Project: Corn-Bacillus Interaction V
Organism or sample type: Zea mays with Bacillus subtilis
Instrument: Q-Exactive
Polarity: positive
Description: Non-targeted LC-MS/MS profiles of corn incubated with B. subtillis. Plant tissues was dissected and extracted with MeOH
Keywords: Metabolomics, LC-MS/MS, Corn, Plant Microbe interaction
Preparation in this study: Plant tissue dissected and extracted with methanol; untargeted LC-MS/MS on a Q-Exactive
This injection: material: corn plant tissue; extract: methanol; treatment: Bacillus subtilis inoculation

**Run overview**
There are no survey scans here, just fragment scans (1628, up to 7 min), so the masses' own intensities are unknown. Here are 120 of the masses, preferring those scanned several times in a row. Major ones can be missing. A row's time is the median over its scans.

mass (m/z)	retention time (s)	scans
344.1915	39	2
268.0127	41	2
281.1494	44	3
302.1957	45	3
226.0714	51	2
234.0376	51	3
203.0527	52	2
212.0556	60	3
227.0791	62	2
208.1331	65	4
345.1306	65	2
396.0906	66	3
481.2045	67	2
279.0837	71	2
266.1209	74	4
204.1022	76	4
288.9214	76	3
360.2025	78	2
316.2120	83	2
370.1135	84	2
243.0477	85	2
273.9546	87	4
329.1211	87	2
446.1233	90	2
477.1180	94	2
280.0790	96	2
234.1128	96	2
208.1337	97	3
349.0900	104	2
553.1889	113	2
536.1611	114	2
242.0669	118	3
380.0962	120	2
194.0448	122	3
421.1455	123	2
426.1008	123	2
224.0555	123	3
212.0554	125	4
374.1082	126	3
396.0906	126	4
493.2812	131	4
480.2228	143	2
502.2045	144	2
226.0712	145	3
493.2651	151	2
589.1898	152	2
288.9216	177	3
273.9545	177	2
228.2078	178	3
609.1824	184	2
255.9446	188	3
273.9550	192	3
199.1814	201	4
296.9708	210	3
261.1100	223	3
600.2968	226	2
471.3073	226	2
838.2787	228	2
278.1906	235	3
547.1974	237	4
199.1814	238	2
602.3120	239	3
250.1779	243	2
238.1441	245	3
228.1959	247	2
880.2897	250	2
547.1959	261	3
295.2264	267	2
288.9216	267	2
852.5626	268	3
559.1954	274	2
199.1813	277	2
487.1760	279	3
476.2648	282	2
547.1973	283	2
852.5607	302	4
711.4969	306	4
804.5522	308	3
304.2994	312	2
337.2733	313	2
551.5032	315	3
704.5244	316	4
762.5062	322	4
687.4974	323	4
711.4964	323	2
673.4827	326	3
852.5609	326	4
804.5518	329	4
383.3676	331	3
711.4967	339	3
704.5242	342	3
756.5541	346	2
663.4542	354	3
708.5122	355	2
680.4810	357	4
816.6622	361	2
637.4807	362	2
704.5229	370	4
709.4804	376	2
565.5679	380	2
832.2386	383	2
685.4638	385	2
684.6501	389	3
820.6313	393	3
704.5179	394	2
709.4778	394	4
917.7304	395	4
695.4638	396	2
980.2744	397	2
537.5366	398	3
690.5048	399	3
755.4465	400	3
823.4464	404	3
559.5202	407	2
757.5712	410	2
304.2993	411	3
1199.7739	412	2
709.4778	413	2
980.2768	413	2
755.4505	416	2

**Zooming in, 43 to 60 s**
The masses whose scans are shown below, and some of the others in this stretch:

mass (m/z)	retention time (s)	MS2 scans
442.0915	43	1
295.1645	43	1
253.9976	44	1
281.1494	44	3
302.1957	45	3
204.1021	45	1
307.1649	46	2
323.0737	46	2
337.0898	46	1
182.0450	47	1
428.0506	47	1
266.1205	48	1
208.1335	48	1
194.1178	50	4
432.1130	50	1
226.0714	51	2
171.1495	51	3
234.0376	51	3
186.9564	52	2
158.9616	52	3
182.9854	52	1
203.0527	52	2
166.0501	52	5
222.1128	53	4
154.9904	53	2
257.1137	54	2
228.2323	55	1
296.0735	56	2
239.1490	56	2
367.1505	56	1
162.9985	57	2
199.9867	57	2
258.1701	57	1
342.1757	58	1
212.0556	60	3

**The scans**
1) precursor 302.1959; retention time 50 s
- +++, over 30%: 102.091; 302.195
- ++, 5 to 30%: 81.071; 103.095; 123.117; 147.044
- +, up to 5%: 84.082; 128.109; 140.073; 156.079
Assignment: Tentatively CC1(C)CC(OC(=O)CCC(=O)O)CC(C)(C)N1CCO (C15H27NO5, [M+H]+).
Ranked candidates for C15H27NO5 [M+H]+:
- 0.65 CC1(C)CC(OC(=O)CCC(=O)O)CC(C)(C)N1CCO
- 0.05 CC1(C)CC(O)CC(C)(C)N1CCOC(=O)CCC(=O)O
- 0.04 CCON1C(C)(C)CC(OC(=O)CCC(=O)O)CC1(C)C
- 0.03 CC(O)N1C(C)(C)CC(OC(=O)CCC(=O)O)CC1(C)C
- 0.23 not listed
Fragment ions:
- 81.071: C6H9+
- 84.082: C5H10N+
- 102.091: C5H12NO+
- 123.117: C9H15+
- 147.044: C9H7O2+
- 302.195: C15H28NO5+ (precursor)

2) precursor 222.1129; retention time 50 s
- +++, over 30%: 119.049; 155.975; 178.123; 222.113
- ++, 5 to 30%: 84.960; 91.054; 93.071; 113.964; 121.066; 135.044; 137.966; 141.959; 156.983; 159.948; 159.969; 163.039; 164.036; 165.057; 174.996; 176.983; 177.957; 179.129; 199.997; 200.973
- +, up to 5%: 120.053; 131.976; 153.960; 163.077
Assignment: Composition C12H16NO3+; not identified further.

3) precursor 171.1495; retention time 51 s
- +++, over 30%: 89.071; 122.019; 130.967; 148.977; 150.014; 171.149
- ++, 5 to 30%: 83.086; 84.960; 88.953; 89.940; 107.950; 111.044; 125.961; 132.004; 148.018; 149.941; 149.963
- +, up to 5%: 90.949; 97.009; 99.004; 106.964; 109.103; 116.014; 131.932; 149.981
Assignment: Ion formula probably C9H19N2O+. This scan alone may not settle the call. Some main peaks are unassigned, so the spectrum may be mixed.

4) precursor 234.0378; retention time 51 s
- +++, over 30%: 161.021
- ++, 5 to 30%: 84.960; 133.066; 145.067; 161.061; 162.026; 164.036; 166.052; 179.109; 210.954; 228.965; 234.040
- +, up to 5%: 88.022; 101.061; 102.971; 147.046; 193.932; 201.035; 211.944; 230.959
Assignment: Composition C9H9NNaO5+; not identified further. Another ion of the same compound would help confirm this. Some main peaks are unassigned, so the spectrum may be mixed.

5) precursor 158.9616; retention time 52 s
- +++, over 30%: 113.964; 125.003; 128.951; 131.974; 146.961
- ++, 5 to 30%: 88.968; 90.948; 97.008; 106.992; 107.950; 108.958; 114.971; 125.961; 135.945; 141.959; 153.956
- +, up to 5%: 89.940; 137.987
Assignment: Reads as salt cluster ion.

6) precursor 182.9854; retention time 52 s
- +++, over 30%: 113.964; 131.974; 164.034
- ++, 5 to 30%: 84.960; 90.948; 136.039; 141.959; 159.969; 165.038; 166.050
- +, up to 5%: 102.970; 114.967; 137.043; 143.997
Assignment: Reads as inorganic or metal-containing ion.

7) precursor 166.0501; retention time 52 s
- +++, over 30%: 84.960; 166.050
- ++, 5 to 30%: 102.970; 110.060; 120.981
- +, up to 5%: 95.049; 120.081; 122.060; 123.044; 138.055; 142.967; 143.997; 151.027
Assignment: Composition C8H8NO3+; not identified further. May be an in-source fragment.

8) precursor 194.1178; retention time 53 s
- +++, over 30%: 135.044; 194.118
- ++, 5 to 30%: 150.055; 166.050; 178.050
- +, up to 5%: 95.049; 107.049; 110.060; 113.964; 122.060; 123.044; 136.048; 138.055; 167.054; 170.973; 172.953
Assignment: Likely formula C11H15NO2 ([M+H]+, ion C11H16NO2+).
Fragment ions:
- 95.049: C6H7O+ loss of C5H9NO
- 107.049: C7H7O+ loss of C4H9NO
- 110.060: C6H8NO+ loss of C5H8O
- 122.060: C7H8NO+ loss of C4H8O
- 135.044: C8H7O2+ loss of C3H9N
- 138.055: C7H8NO2+ loss of C4H8
- 150.055: C8H8NO2+ loss of C3H8
- 194.118: C11H16NO2+ (precursor)

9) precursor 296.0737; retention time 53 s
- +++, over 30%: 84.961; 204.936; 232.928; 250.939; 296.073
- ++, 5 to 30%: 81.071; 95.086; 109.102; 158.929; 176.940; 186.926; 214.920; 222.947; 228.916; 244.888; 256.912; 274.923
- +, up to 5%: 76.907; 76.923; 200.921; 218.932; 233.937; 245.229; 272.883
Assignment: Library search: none. Formula: undetermined. By mass alone: 95.086 C7H11+, 81.071 C6H9+.

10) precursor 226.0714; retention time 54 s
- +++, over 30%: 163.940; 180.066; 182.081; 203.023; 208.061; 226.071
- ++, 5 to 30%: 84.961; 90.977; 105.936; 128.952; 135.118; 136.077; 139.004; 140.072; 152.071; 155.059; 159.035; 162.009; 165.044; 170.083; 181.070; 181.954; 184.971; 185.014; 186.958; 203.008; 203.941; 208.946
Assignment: Ion formula probably C10H12NO5+. This scan alone may not settle the call. Some main peaks are unassigned, so the spectrum may be mixed.

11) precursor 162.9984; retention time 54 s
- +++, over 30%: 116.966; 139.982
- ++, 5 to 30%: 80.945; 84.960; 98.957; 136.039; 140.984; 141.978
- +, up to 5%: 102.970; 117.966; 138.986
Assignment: Reads as inorganic or metal-containing ion.

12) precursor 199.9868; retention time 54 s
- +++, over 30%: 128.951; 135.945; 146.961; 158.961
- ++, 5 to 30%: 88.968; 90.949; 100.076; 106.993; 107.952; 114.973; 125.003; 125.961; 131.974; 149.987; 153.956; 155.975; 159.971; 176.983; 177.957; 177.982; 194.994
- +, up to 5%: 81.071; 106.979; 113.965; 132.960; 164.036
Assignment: Reads as inorganic or metal-containing ion.

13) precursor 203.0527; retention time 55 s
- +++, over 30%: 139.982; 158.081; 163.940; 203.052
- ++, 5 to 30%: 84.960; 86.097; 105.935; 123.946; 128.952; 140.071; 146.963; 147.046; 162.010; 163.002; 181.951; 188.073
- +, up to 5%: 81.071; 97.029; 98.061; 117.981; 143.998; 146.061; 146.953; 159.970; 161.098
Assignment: Ion formula probably C6H12NaO6+. May be an in-source fragment. Some main peaks are unassigned, so the spectrum may be mixed.

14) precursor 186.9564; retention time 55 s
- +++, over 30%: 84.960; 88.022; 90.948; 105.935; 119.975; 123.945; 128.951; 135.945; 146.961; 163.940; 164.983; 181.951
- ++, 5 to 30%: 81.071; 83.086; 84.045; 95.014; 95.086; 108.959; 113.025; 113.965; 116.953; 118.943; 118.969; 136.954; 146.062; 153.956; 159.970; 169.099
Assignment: Reads as inorganic or metal-containing ion.

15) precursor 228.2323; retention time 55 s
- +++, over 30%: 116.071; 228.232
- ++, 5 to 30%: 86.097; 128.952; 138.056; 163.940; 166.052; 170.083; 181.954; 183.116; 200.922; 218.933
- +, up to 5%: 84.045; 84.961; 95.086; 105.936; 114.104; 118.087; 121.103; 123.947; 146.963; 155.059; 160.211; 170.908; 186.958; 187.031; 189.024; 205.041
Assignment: Ion formula probably C14H30NO+. This scan alone may not settle the call.

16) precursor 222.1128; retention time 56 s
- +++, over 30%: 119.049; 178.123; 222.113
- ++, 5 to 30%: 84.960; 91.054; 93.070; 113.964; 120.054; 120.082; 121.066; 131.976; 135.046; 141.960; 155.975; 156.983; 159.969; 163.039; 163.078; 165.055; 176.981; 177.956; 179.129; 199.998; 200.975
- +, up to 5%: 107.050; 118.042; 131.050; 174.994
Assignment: Composition C12H16NO3+; not identified further.

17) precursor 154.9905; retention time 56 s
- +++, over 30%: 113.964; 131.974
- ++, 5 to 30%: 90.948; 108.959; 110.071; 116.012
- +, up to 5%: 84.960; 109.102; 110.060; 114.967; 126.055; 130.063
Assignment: Reads as inorganic or metal-containing ion.

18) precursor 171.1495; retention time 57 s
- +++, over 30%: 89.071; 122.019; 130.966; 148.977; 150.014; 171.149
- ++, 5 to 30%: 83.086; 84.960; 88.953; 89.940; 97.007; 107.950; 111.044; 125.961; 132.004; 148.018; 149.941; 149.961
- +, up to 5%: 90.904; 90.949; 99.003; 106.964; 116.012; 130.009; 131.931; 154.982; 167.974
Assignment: Ion formula probably C9H19N2O+. This scan alone may not settle the call. Some main peaks are unassigned, so the spectrum may be mixed.

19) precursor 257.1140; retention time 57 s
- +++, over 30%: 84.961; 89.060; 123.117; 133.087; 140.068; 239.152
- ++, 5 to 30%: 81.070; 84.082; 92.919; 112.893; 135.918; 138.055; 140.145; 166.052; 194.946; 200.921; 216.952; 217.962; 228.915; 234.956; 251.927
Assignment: Ion formula probably C11H17N2O5+. This scan alone may not settle the call.

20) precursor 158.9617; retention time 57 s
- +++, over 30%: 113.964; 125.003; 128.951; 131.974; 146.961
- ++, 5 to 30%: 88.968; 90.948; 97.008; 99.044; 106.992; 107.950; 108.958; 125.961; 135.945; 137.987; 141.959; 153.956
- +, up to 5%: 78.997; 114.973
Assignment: Reads as salt cluster ion.

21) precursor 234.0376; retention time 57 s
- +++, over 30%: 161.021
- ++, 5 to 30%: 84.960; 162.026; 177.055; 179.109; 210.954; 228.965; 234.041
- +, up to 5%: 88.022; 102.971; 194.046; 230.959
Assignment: Likely DIMBOA, COc1ccc2c(c1)OC(O)C(=O)N2O (C9H9NO5, [M+Na]+). Class: Benzoxazines. Another ion of the same compound would help confirm this.
Fragment ions:
- 161.021: C7H6NaO3+ loss of C2H3NO2

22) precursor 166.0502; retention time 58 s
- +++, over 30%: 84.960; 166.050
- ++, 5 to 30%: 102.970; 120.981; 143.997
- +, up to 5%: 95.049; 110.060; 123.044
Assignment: Composition C8H8NO3+; not identified further. May be an in-source fragment. Some main peaks are unassigned, so the spectrum may be mixed.

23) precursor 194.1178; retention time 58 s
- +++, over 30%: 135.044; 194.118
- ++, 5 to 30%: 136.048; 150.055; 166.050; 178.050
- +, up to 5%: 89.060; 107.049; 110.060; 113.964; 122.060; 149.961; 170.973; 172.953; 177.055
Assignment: Likely formula C11H15NO2 ([M+H]+, ion C11H16NO2+).
Fragment ions:
- 107.049: C7H7O+ loss of C4H9NO
- 135.044: C8H7O2+ loss of C3H9N
- 150.055: C8H8NO2+ loss of C3H8
- 194.118: C11H16NO2+ (precursor)

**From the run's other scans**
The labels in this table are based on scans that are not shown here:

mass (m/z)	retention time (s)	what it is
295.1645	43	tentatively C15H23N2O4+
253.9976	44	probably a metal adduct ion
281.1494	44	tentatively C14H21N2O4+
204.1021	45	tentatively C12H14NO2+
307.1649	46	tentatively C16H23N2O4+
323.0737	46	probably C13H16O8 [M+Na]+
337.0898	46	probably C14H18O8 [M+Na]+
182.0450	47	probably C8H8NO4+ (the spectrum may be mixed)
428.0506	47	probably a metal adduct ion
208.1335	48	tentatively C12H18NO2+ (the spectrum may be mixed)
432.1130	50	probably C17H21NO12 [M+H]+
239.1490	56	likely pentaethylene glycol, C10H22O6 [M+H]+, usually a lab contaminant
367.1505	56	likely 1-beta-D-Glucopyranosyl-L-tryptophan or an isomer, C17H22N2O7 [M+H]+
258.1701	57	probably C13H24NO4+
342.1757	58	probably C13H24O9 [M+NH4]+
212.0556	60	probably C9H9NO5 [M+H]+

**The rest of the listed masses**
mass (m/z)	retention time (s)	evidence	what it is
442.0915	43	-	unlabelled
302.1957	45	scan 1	tentatively CC1(C)CC(OC(=O)CCC(=O)O)CC(C)(C)N1CCO, C15H27NO5 [M+H]+, usually a lab contaminant
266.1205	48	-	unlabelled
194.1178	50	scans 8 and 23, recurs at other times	probably C11H15NO2 [M+H]+ (perhaps background, or a peak's tail)
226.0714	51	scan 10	tentatively C10H12NO5+ (the spectrum may be mixed)
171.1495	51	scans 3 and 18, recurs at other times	tentatively C9H19N2O+ (the spectrum may be mixed) (perhaps background, or a peak's tail)
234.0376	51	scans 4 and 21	likely DIMBOA, C9H9NO5 [M+Na]+
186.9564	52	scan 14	probably an inorganic or metal-containing ion
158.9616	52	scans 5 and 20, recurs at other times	probably a salt cluster ion (perhaps background, or a peak's tail)
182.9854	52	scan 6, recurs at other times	probably an inorganic or metal-containing ion (perhaps background, or a peak's tail)
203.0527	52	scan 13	tentatively C6H12NaO6+ (the spectrum may be mixed)
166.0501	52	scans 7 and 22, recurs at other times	probably C8H8NO3+ (perhaps background, or a peak's tail)
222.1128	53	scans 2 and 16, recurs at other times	probably C12H16NO3+ (perhaps background, or a peak's tail)
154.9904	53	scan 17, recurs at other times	probably an inorganic or metal-containing ion (perhaps background, or a peak's tail)
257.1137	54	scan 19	tentatively C11H17N2O5+
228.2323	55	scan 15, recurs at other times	tentatively C14H30NO+ (perhaps background, or a peak's tail)
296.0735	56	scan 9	unlabelled
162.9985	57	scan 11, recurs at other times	probably an inorganic or metal-containing ion (perhaps background, or a peak's tail)
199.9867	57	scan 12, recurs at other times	probably an inorganic or metal-containing ion (perhaps background, or a peak's tail)